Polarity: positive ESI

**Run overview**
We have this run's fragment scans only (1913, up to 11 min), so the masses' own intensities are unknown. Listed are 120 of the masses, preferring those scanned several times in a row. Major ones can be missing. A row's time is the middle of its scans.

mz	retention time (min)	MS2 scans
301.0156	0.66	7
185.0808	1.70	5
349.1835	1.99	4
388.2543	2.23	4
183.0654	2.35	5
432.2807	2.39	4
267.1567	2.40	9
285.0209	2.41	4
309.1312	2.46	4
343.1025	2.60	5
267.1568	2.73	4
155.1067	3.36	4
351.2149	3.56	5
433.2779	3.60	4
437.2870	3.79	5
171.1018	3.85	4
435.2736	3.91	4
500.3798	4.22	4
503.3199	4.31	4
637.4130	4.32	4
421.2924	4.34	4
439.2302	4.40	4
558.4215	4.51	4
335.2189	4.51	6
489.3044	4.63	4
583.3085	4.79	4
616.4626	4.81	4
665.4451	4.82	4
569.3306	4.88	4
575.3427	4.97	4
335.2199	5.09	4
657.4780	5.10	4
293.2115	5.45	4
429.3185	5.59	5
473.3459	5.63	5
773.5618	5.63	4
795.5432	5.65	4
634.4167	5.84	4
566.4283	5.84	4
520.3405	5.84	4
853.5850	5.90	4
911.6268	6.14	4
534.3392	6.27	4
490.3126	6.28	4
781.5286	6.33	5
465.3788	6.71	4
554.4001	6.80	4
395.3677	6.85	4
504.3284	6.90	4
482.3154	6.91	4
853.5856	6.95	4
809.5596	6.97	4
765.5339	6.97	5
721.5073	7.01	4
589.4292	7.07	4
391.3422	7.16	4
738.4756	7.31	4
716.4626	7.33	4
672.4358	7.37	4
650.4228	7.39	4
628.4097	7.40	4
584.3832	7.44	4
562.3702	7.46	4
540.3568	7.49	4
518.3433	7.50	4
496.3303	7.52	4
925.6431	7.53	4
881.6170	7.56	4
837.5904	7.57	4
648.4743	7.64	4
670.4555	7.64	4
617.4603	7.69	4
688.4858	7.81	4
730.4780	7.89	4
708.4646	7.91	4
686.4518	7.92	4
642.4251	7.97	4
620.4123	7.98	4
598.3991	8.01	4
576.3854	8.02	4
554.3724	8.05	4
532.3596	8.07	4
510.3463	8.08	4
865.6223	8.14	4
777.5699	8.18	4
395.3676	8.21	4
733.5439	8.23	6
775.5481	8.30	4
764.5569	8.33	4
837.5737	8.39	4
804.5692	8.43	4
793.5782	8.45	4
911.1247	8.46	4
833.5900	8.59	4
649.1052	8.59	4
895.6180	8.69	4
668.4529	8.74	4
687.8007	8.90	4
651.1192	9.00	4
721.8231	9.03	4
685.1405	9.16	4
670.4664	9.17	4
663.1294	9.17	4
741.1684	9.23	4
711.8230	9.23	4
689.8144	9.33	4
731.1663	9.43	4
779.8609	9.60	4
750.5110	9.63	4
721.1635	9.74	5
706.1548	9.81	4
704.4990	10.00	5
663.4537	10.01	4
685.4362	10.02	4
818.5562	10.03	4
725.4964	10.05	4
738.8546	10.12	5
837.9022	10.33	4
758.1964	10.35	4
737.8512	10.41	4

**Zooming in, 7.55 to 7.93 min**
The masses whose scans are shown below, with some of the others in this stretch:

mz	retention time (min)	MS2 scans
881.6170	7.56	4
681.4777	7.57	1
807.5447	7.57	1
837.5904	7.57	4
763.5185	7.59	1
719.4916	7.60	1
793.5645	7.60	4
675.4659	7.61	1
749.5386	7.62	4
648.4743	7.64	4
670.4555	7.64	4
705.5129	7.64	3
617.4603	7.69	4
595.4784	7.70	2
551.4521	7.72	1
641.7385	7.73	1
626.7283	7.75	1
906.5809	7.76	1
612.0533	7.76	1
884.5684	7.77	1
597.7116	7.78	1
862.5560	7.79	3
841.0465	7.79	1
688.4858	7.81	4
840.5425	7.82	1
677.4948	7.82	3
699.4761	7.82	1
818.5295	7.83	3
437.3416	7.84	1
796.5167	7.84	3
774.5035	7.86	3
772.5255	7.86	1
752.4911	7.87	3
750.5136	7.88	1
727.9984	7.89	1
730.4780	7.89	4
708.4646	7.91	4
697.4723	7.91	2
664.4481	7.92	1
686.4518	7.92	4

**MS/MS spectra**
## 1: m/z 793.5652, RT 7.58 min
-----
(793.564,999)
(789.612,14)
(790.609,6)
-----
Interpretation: Best ion formula, uncertain: C40H82NaO13+. Another ion of the same compound would help confirm this.

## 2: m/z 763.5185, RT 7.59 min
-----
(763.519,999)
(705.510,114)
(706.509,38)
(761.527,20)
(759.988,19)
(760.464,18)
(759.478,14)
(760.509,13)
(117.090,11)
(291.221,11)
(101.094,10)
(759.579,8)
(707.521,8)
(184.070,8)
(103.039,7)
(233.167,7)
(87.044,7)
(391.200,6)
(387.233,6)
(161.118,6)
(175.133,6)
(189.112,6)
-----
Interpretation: Small ions: 103.039 C4H7O3+, 87.044 C4H7O2+. No formula scored well. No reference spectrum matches.

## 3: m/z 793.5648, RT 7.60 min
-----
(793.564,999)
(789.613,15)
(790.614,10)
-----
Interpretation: Best ion formula, uncertain: C40H82NaO13+. Another ion of the same compound would help confirm this.

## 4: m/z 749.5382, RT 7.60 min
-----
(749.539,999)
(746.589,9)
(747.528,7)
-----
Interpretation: Best ion formula, uncertain: C38H78NaO12+. Another ion of the same compound would help confirm this.

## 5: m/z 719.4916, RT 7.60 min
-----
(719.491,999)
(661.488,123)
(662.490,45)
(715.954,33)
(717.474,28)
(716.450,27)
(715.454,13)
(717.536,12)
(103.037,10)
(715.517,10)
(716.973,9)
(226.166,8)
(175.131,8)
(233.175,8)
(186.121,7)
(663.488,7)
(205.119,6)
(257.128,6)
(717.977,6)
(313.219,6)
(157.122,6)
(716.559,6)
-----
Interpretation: Best ion formula, uncertain: C36H72NaO12+.

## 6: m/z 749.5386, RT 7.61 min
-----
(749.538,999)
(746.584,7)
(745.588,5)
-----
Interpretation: Best ion formula, uncertain: C38H78NaO12+. Another ion of the same compound would help confirm this.

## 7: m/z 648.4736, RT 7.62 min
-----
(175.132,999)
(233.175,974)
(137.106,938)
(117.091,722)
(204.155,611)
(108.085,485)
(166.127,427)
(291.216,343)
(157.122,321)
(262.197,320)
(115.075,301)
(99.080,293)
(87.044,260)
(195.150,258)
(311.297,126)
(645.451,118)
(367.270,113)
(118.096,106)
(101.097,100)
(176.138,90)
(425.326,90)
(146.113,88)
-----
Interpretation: Small ions: 157.122 C9H17O2+, 137.106 C8H13N2+, 117.091 C6H13O2+, 115.075 C6H11O2+, 87.044 C4H7O2+. No formula scored well. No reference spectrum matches.

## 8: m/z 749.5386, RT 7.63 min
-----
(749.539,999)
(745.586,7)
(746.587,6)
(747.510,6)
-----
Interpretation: Best ion formula, uncertain: C38H78NaO12+. Another ion of the same compound would help confirm this.

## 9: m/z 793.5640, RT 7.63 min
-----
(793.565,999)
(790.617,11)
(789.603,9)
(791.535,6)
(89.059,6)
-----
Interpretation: Best ion formula, uncertain: C40H82NaO13+. Another ion of the same compound would help confirm this.

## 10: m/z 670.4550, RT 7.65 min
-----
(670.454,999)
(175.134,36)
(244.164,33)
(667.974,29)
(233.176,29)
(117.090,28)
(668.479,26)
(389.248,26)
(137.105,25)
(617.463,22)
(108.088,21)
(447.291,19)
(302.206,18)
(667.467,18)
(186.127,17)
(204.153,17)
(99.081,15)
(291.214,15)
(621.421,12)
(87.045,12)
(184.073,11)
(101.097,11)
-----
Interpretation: Small ions: 99.081 C6H11O+. No formula scored well. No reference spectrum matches.

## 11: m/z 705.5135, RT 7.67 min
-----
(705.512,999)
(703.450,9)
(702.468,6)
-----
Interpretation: Best ion formula, uncertain: C36H74NaO11+. Another ion of the same compound would help confirm this.

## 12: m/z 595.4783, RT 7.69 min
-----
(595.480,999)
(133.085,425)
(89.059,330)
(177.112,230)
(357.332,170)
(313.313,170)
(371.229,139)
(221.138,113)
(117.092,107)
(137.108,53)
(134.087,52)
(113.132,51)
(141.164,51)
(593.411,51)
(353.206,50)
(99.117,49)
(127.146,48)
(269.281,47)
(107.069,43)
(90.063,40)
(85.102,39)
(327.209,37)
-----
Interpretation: Ion C32H67O9+, likely [M+H]+ of C32H66O9; structure open. A better scan would help confirm this.
Possible structures for C32H66O9 [M+H]+ (probability): CCCCCCCCCCCCCCCCOCCOCCOCCOCCOCCOCCOCCOCCO, p=31%; CC(C)(C)OCCCCCCCCCCCCCCOCCOCCOCCOCCOCCOCCOCCO, p=4%; none of these, p=65%
Peaks: 99.117 = C7H15+; 113.132 = C8H17+; 141.164 = C10H21+; 595.480 = C32H67O9+ precursor

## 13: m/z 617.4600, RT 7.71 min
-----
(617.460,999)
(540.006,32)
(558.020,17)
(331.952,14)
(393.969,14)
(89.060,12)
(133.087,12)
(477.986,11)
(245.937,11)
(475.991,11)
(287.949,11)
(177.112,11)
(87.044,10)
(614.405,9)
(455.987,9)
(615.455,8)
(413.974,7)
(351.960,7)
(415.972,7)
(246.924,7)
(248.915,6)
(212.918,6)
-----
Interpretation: Comes out with scan 12, and the two masses fit one molecule, C32H66O9, as [M+H]+ there and [M+Na]+ here. So this ion is probably C32H66NaO9+.

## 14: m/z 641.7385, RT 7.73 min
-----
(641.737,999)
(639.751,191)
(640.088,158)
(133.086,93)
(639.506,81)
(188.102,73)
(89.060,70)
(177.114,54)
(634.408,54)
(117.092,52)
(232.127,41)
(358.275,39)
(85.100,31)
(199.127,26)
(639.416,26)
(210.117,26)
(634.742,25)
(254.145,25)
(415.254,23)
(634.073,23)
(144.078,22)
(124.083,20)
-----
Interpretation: Small ions: 133.086 C6H13O3+, 89.060 C4H9O2+. Commonly read as 133.086 (polyethylene glycol unit), 89.060 (polyethylene glycol unit), though other structures fit. No formula scored well. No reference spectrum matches.

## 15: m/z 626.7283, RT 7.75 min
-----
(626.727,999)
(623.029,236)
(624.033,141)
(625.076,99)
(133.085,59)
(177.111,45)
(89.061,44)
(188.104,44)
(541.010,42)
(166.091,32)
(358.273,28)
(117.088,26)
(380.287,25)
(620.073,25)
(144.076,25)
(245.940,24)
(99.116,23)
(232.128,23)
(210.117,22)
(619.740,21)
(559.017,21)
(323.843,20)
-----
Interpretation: Small ions: 144.076 C5H10N3O2+, 99.116 C7H15+. No formula scored well. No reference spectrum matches.

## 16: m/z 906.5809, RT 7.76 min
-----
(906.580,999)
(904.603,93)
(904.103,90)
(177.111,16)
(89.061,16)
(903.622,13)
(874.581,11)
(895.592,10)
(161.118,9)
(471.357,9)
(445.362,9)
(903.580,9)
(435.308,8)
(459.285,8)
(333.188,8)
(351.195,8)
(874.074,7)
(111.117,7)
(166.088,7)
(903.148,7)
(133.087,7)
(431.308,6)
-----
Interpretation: Small ions: 161.118 C8H17O3+, 111.117 C8H15+. No formula scored well. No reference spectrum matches.

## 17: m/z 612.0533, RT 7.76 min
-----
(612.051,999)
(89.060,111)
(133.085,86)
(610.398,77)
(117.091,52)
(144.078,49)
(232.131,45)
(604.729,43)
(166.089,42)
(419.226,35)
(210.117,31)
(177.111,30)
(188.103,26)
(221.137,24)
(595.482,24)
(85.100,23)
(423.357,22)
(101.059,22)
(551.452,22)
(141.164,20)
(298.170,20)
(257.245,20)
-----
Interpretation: Small ions: 141.164 C10H21+, 117.091 C6H13O2+, 89.060 C4H9O2+. Commonly read as 89.060 (polyethylene glycol unit), though other structures fit. No formula scored well. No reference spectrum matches.

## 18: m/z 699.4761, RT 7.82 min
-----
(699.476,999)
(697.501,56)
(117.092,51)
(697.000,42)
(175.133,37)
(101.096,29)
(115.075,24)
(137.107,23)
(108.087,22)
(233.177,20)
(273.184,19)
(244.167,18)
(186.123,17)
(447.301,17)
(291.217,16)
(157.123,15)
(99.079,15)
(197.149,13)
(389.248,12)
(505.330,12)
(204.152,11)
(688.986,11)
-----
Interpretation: Small ions: 157.123 C9H17O2+, 137.107 C8H13N2+, 101.096 C6H13O+. No formula scored well. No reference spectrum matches.

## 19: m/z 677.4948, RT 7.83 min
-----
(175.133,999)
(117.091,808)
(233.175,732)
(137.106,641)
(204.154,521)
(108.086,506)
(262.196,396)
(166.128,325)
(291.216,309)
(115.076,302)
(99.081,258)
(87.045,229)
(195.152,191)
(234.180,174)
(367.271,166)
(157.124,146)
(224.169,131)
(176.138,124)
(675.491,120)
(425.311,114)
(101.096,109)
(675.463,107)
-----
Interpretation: Small ions: 117.091 C6H13O2+, 115.076 C6H11O2+, 99.081 C6H11O+, 87.045 C4H7O2+. No formula scored well. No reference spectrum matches.

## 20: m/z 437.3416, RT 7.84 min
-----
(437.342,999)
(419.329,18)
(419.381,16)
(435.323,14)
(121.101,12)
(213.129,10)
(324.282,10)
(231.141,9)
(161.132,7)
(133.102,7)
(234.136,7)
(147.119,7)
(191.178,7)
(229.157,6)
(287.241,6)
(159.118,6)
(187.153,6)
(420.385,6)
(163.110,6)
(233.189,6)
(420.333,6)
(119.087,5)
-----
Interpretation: Best ion formula, uncertain: C30H45O2+.

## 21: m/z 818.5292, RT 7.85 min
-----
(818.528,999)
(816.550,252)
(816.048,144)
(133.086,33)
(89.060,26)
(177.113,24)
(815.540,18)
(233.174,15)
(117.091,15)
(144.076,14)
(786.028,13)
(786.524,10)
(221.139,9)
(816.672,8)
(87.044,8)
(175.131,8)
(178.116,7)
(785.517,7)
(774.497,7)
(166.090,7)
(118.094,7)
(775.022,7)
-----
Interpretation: Best ion formula, uncertain: C46H77NO9P+. A better scan would help confirm this.

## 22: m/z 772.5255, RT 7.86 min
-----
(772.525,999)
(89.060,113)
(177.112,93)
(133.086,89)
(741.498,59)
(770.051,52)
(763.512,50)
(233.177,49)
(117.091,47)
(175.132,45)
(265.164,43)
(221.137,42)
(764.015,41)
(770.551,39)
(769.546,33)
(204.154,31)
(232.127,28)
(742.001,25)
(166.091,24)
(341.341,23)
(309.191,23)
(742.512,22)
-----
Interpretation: Precursor loses CH2O to 742.512. Small ions: 133.086 C6H13O3+, 117.091 C6H13O2+, 89.060 C4H9O2+. Commonly read as 133.086 (polyethylene glycol unit), 89.060 (polyethylene glycol unit), though other structures fit. No formula scored well. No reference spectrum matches.

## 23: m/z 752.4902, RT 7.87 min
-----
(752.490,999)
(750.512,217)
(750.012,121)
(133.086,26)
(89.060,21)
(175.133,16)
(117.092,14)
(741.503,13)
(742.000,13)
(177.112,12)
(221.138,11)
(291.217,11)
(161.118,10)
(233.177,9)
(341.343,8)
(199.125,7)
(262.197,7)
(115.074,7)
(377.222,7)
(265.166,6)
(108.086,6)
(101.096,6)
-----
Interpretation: Small ions: 133.086 C6H13O3+, 89.060 C4H9O2+. No formula scored well. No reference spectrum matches.

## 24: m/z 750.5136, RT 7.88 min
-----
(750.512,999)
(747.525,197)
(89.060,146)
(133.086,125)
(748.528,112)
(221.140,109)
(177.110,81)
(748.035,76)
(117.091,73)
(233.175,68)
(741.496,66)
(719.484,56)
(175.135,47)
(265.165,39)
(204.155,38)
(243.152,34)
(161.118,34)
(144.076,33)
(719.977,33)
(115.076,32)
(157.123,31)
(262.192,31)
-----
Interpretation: Small ions: 161.118 C8H17O3+, 144.076 C5H10N3O2+, 133.086 C6H13O3+, 117.091 C6H13O2+, 115.076 C6H11O2+, 89.060 C4H9O2+. Commonly read as 133.086 (polyethylene glycol unit), 89.060 (polyethylene glycol unit), though other structures fit. No formula scored well. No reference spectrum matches.

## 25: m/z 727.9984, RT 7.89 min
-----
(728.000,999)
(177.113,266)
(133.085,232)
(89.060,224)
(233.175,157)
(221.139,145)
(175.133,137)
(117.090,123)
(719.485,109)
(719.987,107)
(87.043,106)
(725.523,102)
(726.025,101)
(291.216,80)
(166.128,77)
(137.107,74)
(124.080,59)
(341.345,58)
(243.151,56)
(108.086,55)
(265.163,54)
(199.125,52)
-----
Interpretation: Small ions: 137.107 C8H13N2+, 89.060 C4H9O2+, 87.043 C4H7O2+. Commonly read as 89.060 (polyethylene glycol unit), though other structures fit. No formula scored well. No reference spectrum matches.

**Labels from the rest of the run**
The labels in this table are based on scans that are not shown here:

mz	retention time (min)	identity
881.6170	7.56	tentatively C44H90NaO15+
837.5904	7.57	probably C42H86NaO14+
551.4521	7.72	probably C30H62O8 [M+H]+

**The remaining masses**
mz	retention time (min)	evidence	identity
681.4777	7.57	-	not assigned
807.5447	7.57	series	likely a PEG-type polymer or detergent, one of a series with steps of C2H4O
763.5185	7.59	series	likely a PEG-type polymer or detergent, one of a series with steps of C2H4O
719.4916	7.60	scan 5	tentatively C36H72NaO12+, in a PEG-type series, so probably a contaminant
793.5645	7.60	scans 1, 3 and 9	tentatively C40H82NaO13+
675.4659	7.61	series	likely a PEG-type polymer or detergent, one of a series with steps of C2H4O
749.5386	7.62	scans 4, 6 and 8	tentatively C38H78NaO12+
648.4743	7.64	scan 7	not assigned
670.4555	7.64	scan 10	not assigned
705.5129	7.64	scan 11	tentatively C36H74NaO11+
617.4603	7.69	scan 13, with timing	probably [M+Na]+ of the molecule that gives 595.4784 (C32H66O9)
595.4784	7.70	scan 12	probably C32H66O9 [M+H]+
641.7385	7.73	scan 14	not assigned
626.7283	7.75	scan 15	not assigned
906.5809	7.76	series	likely a PEG-type polymer or detergent, one of a series with steps of C2H4O
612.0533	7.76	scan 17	not assigned
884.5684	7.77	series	likely a PEG-type polymer or detergent, one of a series with steps of C2H4O
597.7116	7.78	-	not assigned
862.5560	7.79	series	likely a PEG-type polymer or detergent, one of a series with steps of C2H4O
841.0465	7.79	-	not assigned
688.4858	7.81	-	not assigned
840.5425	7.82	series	likely a PEG-type polymer or detergent, one of a series with steps of C2H4O
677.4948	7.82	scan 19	not assigned
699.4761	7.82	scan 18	not assigned
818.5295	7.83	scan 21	tentatively C46H77NO9P+, in a PEG-type series, so probably a contaminant
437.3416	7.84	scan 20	tentatively C30H45O2+
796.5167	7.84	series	likely a PEG-type polymer or detergent, one of a series with steps of C2H4O
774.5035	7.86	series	likely a PEG-type polymer or detergent, one of a series with steps of C2H4O
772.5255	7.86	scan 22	not assigned
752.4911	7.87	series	likely a PEG-type polymer or detergent, one of a series with steps of C2H4O
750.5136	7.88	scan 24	not assigned
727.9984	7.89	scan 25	not assigned
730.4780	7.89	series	likely a PEG-type polymer or detergent, one of a series with steps of C2H4O
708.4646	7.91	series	likely a PEG-type polymer or detergent, one of a series with steps of C2H4O
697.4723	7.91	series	likely a PEG-type polymer or detergent, one of a series with steps of C2H4O
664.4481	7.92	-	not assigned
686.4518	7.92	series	likely a PEG-type polymer or detergent, one of a series with steps of C2H4O

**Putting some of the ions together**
- At 7.70 min, 2 masses probably come from one molecule, C32H66O9: 595.4784 [M+H]+ and 617.4603 [M+Na]+.